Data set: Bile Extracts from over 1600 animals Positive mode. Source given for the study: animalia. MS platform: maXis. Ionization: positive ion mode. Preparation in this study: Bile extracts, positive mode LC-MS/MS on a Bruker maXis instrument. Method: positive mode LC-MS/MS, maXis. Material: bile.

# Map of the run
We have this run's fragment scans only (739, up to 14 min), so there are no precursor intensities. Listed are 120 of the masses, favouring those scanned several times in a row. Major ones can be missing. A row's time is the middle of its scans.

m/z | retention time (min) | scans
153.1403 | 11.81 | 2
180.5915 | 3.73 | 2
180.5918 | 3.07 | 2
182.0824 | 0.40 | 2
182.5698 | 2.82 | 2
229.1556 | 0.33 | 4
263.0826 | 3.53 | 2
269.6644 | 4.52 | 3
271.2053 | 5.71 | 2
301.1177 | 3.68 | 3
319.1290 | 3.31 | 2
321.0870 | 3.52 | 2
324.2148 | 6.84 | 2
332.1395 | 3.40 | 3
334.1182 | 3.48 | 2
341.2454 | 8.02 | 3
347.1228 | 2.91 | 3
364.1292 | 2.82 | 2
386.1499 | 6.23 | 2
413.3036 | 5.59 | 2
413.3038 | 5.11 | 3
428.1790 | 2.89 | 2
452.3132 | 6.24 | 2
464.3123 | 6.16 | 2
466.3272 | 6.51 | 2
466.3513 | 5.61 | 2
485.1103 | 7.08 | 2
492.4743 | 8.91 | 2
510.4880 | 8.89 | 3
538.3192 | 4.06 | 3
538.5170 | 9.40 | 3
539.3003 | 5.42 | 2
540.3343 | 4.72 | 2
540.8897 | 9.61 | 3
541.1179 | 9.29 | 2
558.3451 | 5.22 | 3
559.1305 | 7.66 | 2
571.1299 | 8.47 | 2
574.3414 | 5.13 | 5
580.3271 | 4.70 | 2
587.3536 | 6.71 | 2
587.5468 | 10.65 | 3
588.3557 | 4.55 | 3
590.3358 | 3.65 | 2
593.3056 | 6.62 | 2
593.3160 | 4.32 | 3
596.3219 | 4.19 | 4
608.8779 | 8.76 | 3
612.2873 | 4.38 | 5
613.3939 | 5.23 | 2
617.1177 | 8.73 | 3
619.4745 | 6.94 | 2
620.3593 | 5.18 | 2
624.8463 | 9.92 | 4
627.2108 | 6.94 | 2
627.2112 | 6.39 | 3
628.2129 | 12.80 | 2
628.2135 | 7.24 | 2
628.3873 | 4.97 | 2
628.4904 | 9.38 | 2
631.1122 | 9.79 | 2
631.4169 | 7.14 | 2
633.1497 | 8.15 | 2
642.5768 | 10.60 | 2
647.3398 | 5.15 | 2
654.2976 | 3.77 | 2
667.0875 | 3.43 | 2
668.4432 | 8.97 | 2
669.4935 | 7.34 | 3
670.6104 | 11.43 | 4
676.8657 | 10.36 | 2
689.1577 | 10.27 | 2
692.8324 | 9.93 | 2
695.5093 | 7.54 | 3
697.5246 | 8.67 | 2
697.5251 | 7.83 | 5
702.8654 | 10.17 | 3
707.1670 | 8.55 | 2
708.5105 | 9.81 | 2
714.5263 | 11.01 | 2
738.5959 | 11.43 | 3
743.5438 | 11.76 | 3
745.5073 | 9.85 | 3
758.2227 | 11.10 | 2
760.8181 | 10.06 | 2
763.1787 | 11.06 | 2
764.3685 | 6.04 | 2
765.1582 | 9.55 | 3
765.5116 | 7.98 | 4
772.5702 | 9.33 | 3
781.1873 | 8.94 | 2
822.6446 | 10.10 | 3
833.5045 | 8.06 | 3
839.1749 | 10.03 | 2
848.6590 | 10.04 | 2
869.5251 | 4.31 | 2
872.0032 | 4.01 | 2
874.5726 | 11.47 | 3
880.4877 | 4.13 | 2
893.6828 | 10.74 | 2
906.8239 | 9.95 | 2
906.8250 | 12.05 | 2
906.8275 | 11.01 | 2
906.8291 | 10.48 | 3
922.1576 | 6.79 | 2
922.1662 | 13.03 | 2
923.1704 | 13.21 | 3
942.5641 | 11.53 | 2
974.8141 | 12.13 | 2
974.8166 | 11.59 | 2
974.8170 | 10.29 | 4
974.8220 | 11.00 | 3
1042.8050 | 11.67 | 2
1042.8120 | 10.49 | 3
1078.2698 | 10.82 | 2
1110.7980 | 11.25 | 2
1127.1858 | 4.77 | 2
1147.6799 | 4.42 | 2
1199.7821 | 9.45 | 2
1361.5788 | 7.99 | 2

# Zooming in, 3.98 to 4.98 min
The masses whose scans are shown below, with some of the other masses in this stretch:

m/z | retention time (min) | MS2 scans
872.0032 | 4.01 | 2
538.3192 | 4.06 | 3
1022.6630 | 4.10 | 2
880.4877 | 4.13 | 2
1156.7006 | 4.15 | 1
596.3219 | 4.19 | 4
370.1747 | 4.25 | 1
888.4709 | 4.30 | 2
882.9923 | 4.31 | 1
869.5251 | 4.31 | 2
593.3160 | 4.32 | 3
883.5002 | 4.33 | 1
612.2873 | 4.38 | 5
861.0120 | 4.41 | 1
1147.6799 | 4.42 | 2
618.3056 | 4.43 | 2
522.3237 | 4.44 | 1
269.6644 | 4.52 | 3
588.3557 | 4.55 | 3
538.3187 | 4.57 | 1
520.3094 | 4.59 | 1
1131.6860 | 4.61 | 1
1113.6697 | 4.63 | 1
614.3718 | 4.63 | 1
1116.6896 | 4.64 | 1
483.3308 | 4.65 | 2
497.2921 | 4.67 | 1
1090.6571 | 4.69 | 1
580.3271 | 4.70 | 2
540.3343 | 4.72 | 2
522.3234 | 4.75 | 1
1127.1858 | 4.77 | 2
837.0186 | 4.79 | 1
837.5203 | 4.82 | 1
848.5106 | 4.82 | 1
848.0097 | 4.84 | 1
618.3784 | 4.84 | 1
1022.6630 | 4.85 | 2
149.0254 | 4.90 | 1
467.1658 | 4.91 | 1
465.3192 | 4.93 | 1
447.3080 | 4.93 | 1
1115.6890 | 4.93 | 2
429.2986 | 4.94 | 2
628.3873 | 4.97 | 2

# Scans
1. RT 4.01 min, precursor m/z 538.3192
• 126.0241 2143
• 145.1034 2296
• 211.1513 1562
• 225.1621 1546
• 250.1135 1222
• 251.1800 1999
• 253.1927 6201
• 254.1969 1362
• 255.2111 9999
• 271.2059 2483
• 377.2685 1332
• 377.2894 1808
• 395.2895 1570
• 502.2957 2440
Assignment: The ion is C29H48NO6S+. A better scan would help confirm this. Estimated probability 0.95.
Assigned peaks: m/z 145.1034 C8H17S+ | m/z 211.1513 C13H23S+ | m/z 225.1621 C17H21+ | m/z 253.1927 C19H25+ | m/z 255.2111 C19H27+ | m/z 502.2957 C29H44NO4S+ (loss of 2 H2O)

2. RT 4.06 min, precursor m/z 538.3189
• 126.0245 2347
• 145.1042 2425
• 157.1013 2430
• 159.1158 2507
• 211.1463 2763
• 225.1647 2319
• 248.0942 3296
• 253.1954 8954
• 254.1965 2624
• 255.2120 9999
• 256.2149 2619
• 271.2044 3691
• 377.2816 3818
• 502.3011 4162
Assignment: The ion is C29H48NO6S+. Estimated probability 0.95. Class: Steroids and steroid derivatives. A better scan would help confirm this.
Assigned peaks: m/z 145.1042 C8H17S+ | m/z 157.1013 C12H13+ | m/z 159.1158 C12H15+ | m/z 211.1463 C16H19+ | m/z 248.0942 C10H18NO4S+ | m/z 253.1954 C19H25+ | m/z 271.2044 C19H27O+ | m/z 377.2816 C27H37O+ | m/z 502.3011 C29H44NO4S+ (loss of 2 H2O)

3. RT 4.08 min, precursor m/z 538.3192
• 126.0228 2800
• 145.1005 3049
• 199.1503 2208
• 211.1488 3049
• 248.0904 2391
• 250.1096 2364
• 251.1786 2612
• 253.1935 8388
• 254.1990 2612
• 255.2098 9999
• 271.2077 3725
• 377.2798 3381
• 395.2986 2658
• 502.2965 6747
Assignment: The ion is C29H48NO6S+. Estimated probability 0.94.
Assigned peaks: m/z 126.0228 C2H8NO3S+ | m/z 145.1005 C11H13+ | m/z 199.1503 C12H23S+ | m/z 211.1488 C16H19+ | m/z 248.0904 C13H14NO4+ | m/z 250.1096 C10H20NO4S+ | m/z 251.1786 C19H23+ | m/z 253.1935 C19H25+ | m/z 255.2098 C19H27+ | m/z 377.2798 C27H37O+ | m/z 395.2986 C24H43O2S+ | m/z 502.2965 C29H44NO4S+ (loss of 2 H2O)

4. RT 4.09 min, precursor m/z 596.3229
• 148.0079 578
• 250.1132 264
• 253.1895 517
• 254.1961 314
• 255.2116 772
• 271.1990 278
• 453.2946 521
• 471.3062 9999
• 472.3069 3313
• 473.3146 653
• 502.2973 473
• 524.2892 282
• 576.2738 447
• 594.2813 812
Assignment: Likely formula C29H51NO8S ([M+Na]+, ion C29H51NNaO8S+). Estimated probability 0.96.
Chance of each structure for C29H51NO8S [M+Na]+: 0.07 CC(CCC(O)C(C)C1C(O)CC2C3C(O)CC4CC(O)CCC4(C)C3CCC21C)C(=O)NCCS(=O)(=O)O (in silico) | 0.04 CC(CCC(O)C(C)C1CCC2C3C(O)CC4CC(O)CCC4(C)C3CC(O)C12C)C(=O)NCCS(=O)(=O)O (in silico) | 0.04 CC(CCCC(C)C1CC(O)C2C3CC(O)C4(O)CC(O)CCC4(C)C3CCC12C)C(=O)NCCS(=O)(=O)O | 0.85 other

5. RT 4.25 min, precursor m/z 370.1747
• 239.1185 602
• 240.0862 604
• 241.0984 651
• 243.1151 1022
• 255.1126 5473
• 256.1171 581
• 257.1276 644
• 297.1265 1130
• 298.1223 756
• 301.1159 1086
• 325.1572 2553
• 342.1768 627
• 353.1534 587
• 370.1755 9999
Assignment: Best ion formula, uncertain: C20H24N3O4+. Estimated probability 0.54.
Assigned peaks: m/z 239.1185 C15H15N2O+ | m/z 241.0984 C14H13N2O2+ | m/z 243.1151 C19H15+ | m/z 255.1126 C15H15N2O2+ | m/z 257.1276 C15H17N2O2+ | m/z 301.1159 C16H17N2O4+ (loss of C4H7N) | m/z 325.1572 C19H21N2O3+ (loss of CH3NO) | m/z 370.1755 C20H24N3O4+ precursor

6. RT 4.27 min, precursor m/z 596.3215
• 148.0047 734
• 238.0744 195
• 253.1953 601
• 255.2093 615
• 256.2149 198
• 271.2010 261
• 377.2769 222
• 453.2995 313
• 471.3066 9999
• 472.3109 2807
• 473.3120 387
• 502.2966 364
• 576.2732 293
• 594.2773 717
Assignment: Likely formula C29H51NO8S ([M+Na]+, ion C29H51NNaO8S+). Estimated probability 0.97. Class: Steroids and steroid derivatives.
Chance of each structure for C29H51NO8S [M+Na]+: 0.07 CC(CCC(O)C(C)C1C(O)CC2C3C(O)CC4CC(O)CCC4(C)C3CCC21C)C(=O)NCCS(=O)(=O)O (in silico) | 0.04 CC(CCC(O)C(C)C1CCC2C3C(O)CC4CC(O)CCC4(C)C3CC(O)C12C)C(=O)NCCS(=O)(=O)O (in silico) | 0.04 CC(CCCC(C)C1CC(O)C2C3CC(O)C4(O)CC(O)CCC4(C)C3CCC12C)C(=O)NCCS(=O)(=O)O | 0.85 other

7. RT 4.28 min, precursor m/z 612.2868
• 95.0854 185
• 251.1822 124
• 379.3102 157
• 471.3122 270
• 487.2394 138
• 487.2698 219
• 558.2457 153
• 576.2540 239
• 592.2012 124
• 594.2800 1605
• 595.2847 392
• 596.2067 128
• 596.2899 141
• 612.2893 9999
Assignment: Losses from the precursor: H2O to 594.2800. By mass alone: 95.0854 C7H11+. Candidate ion formulas, none certain: C32H42N3O9+, score 0.09. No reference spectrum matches.

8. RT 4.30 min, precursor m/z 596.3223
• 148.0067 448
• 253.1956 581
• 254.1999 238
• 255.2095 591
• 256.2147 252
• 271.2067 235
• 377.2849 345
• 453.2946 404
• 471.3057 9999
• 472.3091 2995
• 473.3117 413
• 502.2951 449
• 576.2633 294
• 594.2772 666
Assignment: Likely formula C29H51NO8S ([M+Na]+, ion C29H51NNaO8S+). Estimated probability 0.97.
Chance of each structure for C29H51NO8S [M+Na]+: 0.07 CC(CCC(O)C(C)C1C(O)CC2C3C(O)CC4CC(O)CCC4(C)C3CCC21C)C(=O)NCCS(=O)(=O)O (in silico) | 0.04 CC(CCC(O)C(C)C1CCC2C3C(O)CC4CC(O)CCC4(C)C3CC(O)C12C)C(=O)NCCS(=O)(=O)O (in silico) | 0.04 CC(CCCC(C)C1CC(O)C2C3CC(O)C4(O)CC(O)CCC4(C)C3CCC12C)C(=O)NCCS(=O)(=O)O | 0.85 other
Assigned peaks: m/z 148.0067 C4H6NO3S+ | m/z 471.3057 C27H44NaO5+

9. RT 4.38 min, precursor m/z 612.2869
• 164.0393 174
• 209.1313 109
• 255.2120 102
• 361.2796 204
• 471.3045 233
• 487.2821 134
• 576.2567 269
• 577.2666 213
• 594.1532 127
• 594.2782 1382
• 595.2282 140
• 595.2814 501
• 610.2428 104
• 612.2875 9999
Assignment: Losses from the precursor: H2O to 594.2782. Candidate ion formulas, none certain: C36H39FN3O5+, score 0.33; C33H40F2N3O6+, score 0.33; C35H42F3NO3P+, score 0.33. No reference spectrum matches.

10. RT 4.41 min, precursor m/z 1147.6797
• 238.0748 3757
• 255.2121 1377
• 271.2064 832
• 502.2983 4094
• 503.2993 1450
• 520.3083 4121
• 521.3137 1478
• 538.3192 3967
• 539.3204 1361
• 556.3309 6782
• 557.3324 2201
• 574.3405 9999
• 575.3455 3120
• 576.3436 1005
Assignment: The ion is C58H103N2O16S2+. Much of the strong signal is not assigned to this ion.

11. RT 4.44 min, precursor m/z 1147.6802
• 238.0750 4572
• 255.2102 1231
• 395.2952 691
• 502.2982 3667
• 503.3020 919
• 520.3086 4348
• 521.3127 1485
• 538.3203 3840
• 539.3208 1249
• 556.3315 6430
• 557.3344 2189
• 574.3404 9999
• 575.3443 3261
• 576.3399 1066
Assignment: The ion is C58H103N2O16S2+. Much of the strong signal is not assigned to this ion.

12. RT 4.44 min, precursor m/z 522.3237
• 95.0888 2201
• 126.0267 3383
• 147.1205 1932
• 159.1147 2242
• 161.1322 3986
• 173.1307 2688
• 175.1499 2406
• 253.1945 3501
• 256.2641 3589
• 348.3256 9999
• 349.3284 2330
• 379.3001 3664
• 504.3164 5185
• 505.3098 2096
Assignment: Best ion formula, uncertain: C29H48NO5S+. Estimated probability 0.81.
Assigned peaks: m/z 147.1205 C8H19S+ | m/z 161.1322 C12H17+ | m/z 173.1307 C13H17+ | m/z 175.1499 C10H23S+ | m/z 253.1945 C19H25+ | m/z 256.2641 C16H34NO+ | m/z 348.3256 C23H42NO+ | m/z 504.3164 C29H46NO4S+ (loss of H2O)

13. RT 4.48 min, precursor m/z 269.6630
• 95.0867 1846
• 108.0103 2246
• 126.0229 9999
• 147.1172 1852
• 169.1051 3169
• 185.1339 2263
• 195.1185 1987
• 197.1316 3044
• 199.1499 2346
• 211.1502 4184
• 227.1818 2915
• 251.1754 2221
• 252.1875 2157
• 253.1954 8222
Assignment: Formula: undetermined. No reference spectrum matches.

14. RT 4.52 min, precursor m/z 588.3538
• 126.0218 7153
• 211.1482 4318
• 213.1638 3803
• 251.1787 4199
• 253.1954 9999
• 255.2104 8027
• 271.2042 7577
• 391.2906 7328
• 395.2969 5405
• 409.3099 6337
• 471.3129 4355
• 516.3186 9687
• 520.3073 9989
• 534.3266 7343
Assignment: Best ion formula, uncertain: C33H50NO8+. This ion alone may not settle the call. Estimated probability 0.55.
Assigned peaks: m/z 211.1482 C16H19+ | m/z 213.1638 C16H21+ | m/z 251.1787 C19H23+ | m/z 253.1954 C19H25+ | m/z 255.2104 C19H27+ | m/z 271.2042 C19H27O+ | m/z 409.3099 C28H41O2+ | m/z 520.3073 C32H42NO5+

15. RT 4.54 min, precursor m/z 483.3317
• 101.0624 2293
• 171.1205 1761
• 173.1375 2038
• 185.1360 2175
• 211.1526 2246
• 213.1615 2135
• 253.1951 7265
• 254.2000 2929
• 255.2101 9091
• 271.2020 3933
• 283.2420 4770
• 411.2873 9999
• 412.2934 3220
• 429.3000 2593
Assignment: Likely formula C27H46O7 ([M+H]+, ion C27H47O7+).

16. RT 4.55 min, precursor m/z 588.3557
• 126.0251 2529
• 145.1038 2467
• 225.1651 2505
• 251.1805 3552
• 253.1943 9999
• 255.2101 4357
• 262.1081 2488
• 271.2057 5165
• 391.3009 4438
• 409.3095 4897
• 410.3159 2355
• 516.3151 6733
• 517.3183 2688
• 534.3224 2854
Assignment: Losses from the precursor: 3 H2O to 534.3224. Formula: undetermined. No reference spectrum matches. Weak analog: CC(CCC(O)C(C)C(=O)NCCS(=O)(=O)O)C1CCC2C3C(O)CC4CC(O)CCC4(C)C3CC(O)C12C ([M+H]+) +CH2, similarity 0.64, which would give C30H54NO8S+.

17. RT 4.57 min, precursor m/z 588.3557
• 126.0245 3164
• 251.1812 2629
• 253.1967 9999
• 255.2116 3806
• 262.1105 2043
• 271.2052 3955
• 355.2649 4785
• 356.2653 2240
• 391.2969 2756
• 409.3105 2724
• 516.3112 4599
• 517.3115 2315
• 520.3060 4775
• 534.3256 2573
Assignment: Losses from the precursor: 3 H2O to 534.3256. Formula: undetermined. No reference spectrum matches. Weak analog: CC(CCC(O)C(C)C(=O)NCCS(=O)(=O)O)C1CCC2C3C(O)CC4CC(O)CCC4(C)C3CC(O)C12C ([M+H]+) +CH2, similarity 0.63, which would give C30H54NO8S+.

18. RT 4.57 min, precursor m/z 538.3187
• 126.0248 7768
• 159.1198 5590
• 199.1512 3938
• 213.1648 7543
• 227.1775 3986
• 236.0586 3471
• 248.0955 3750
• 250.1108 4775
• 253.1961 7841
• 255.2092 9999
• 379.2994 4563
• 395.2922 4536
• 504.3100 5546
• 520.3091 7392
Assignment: Best ion formula, uncertain: C29H48NO6S+. Estimated probability 0.65. Class: Steroids and steroid derivatives.
Assigned peaks: m/z 159.1198 C9H19S+ | m/z 199.1512 C12H23S+ | m/z 227.1775 C17H23+ | m/z 236.0586 C8H14NO5S+ | m/z 248.0955 C10H18NO4S+ | m/z 250.1108 C10H20NO4S+ | m/z 255.2092 C19H27+ | m/z 395.2922 C27H39O2+ | m/z 520.3091 C29H46NO5S+ (loss of H2O)

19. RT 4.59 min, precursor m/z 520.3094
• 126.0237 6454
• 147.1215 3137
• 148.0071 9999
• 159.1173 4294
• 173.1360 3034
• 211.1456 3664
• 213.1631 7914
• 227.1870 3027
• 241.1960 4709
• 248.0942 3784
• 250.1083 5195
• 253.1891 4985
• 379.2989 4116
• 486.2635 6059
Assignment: By mass alone: 159.1173 C12H15+. Formula: undetermined. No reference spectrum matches.

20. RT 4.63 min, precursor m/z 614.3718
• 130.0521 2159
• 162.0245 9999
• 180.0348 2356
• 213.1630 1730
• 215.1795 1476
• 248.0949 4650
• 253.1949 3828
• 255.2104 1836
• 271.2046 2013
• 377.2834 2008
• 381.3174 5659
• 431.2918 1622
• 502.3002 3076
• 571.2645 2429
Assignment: Best ion formula, uncertain: C32H54NO10+. What was isolated is the M+2 isotope of that ion.

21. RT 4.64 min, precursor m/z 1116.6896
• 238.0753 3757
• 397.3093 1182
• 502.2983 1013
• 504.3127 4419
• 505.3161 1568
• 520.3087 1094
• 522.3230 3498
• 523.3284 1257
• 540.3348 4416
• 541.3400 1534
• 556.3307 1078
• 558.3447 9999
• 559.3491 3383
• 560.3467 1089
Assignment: Best ion formula, uncertain: C58H103N2O14S2+. What was isolated is the M+1 isotope of that ion.

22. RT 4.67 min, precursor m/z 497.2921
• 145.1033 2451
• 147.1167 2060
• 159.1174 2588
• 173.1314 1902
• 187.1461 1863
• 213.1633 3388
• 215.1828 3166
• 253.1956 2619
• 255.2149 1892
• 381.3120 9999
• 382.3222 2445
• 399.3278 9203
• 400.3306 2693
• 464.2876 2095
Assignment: The ion is C27H45O6S+. Estimated probability 1.00.
Assigned peaks: m/z 145.1033 C8H17S+ | m/z 147.1167 C11H15+ | m/z 159.1174 C12H15+ | m/z 173.1314 C13H17+ | m/z 187.1461 C14H19+ | m/z 213.1633 C16H21+ | m/z 215.1828 C13H27S+ | m/z 255.2149 C16H31S+ | m/z 399.3278 C27H43O2+ (loss of H2O4S)

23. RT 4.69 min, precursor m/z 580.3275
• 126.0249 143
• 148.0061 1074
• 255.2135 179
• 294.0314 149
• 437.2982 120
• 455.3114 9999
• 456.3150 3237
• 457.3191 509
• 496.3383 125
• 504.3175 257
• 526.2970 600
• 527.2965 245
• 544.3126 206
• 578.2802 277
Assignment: Likely formula C29H51NO7S ([M+Na]+, ion C29H51NNaO7S+). Estimated probability 0.84.
Chance of each structure for C29H51NO7S [M+Na]+: 0.06 CC(CCCC(C)C1CCC2C3C(O)CC4CC(O)CCC4(C)C3CC(O)C12C)C(=O)NCCS(=O)(=O)O | 0.04 CC(CCCC(C)C1C(O)CC2C3C(O)CC4CC(O)CCC4(C)C3CCC21C)C(=O)NCCS(=O)(=O)O (in silico) | 0.03 CC(CCC(O)C(C)C1CCC2C3CCC4CC(O)CCC4(C)C3CC(O)C12C)C(=O)NCCS(=O)(=O)O (in silico) | 0.87 other
Assigned peaks: m/z 148.0061 C4H6NO3S+

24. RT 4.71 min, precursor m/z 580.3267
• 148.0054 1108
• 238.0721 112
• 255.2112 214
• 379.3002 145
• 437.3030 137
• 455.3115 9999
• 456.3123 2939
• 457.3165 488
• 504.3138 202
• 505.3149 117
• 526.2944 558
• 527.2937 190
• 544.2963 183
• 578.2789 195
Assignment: Likely formula C29H51NO7S ([M+Na]+, ion C29H51NNaO7S+). Estimated probability 0.84. Class: Steroids and steroid derivatives.
Chance of each structure for C29H51NO7S [M+Na]+: 0.06 CC(CCCC(C)C1CCC2C3C(O)CC4CC(O)CCC4(C)C3CC(O)C12C)C(=O)NCCS(=O)(=O)O | 0.04 CC(CCCC(C)C1C(O)CC2C3C(O)CC4CC(O)CCC4(C)C3CCC21C)C(=O)NCCS(=O)(=O)O (in silico) | 0.03 CC(CCC(O)C(C)C1CCC2C3CCC4CC(O)CCC4(C)C3CC(O)C12C)C(=O)NCCS(=O)(=O)O (in silico) | 0.87 other
Assigned peaks: m/z 148.0054 C4H6NO3S+

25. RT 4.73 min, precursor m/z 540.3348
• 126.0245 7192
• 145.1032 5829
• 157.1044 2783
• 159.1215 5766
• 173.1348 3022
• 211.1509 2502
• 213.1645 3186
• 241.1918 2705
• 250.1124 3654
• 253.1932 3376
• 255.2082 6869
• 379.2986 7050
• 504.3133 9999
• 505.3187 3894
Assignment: The ion is C29H50NO6S+. Estimated probability 0.99.
Chance of each structure for C29H51NO7S [M+H-H2O]+: 0.26 CC(CCCC(C)C1CCC2C3C(O)CC4CC(O)CCC4(C)C3CC(O)C12C)C(=O)NCCS(=O)(=O)O | 0.74 other
Assigned peaks: m/z 145.1032 C8H17S+ | m/z 157.1044 C9H17S+ | m/z 159.1215 C9H19S+ | m/z 173.1348 C10H21S+ | m/z 211.1509 C13H23S+ | m/z 213.1645 C16H21+ | m/z 250.1124 C10H20NO4S+ | m/z 253.1932 C19H25+ | m/z 255.2082 C19H27+ | m/z 504.3133 C29H46NO4S+ (loss of 2 H2O)

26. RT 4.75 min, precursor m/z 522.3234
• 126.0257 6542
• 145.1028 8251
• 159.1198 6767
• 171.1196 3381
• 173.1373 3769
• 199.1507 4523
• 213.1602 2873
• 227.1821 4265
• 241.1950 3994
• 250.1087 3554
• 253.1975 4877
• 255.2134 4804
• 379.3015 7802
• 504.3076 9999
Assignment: Likely formula C29H51NO7S ([M+H-2H2O]+, ion C29H48NO5S+). Estimated probability 0.85.
Chance of each structure for C29H51NO7S [M+H-2H2O]+: 0.45 CC(CCCC(C)C1CCC2C3C(O)CC4CC(O)CCC4(C)C3CC(O)C12C)C(=O)NCCS(=O)(=O)O | 0.55 other
Assigned peaks: m/z 145.1028 C8H17S+ | m/z 159.1198 C9H19S+ | m/z 171.1196 C10H19S+ | m/z 173.1373 C10H21S+ | m/z 199.1507 C12H23S+ | m/z 227.1821 C14H27S+ | m/z 241.1950 C18H25+ | m/z 253.1975 C16H29S+ | m/z 255.2134 C16H31S+

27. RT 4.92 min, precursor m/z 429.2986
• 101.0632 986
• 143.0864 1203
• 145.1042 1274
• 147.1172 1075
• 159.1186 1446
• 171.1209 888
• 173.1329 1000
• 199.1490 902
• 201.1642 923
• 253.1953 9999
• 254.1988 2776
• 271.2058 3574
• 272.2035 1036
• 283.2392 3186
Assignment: The ion is C27H41O4+. Estimated probability 1.00.
Assigned peaks: m/z 143.0864 C11H11+ | m/z 147.1172 C11H15+ | m/z 173.1329 C13H17+ | m/z 199.1490 C15H19+ | m/z 201.1642 C15H21+ | m/z 253.1953 C19H25+ | m/z 271.2058 C19H27O+ | m/z 283.2392 C21H31+

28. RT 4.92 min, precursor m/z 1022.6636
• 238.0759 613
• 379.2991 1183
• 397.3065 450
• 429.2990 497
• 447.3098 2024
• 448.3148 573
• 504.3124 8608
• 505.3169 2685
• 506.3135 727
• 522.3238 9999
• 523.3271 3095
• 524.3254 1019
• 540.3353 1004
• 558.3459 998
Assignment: Best ion formula, uncertain: C56H93N3NaO12+. This ion alone may not settle the call. Much of the strong signal is not assigned to this ion.

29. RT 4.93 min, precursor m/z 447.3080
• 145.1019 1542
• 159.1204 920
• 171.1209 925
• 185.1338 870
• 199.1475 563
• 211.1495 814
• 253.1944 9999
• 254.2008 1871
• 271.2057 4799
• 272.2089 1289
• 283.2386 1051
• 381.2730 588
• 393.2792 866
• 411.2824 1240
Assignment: The ion is C27H43O5+. Estimated probability 0.96. Class: Steroids and steroid derivatives.
Assigned peaks: m/z 145.1019 C11H13+ | m/z 185.1338 C14H17+ | m/z 199.1475 C15H19+ | m/z 211.1495 C16H19+ | m/z 253.1944 C19H25+ | m/z 271.2057 C19H27O+ | m/z 393.2792 C27H37O2+ (loss of 3 H2O)

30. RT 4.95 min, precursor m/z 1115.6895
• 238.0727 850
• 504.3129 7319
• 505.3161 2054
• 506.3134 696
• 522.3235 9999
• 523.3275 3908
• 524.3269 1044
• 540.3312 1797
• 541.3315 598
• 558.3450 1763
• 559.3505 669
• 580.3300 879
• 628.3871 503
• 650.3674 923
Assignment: The ion is C58H103N2O14S2+. Much of the strong signal is not assigned to this ion.

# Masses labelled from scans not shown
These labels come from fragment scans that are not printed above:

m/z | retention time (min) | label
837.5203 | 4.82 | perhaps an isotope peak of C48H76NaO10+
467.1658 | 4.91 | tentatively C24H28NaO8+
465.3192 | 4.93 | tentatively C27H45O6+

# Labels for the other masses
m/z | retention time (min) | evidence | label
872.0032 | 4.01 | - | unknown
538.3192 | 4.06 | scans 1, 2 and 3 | probably C29H48NO6S+
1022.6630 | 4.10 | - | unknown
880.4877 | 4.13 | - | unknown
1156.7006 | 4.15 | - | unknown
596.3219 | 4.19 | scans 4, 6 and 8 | probably C29H51NO8S [M+Na]+
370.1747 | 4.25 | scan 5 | tentatively C20H24N3O4+
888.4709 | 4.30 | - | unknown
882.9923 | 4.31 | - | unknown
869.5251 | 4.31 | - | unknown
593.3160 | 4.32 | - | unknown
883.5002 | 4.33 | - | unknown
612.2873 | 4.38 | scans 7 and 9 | unknown
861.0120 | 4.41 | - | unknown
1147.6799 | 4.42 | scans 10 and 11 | probably C58H103N2O16S2+ (the spectrum may be mixed)
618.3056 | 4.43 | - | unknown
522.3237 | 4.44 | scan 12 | tentatively C29H48NO5S+
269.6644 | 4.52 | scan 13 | unknown
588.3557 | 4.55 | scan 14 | tentatively C33H50NO8+
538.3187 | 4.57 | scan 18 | tentatively C29H48NO6S+
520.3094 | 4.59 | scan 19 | unknown
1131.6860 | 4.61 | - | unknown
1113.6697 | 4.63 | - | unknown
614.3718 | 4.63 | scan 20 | perhaps an isotope peak of C32H54NO10+
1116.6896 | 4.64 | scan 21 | perhaps an isotope peak of C58H103N2O14S2+
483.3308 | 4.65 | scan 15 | probably C27H46O7 [M+H]+
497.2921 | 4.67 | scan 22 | C27H45O6S+
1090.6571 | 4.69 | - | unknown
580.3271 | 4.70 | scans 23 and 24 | probably C29H51NO7S [M+Na]+
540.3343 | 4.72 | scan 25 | C29H50NO6S+
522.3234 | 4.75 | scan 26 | probably C29H51NO7S [M+H-2H2O]+
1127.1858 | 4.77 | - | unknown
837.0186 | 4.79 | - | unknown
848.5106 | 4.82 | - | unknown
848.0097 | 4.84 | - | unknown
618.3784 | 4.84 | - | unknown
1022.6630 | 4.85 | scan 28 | tentatively C56H93N3NaO12+ (the spectrum may be mixed)
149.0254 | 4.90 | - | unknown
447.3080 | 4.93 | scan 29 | C27H43O5+
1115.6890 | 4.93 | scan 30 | probably C58H103N2O14S2+ (the spectrum may be mixed)
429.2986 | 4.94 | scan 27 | C27H41O4+
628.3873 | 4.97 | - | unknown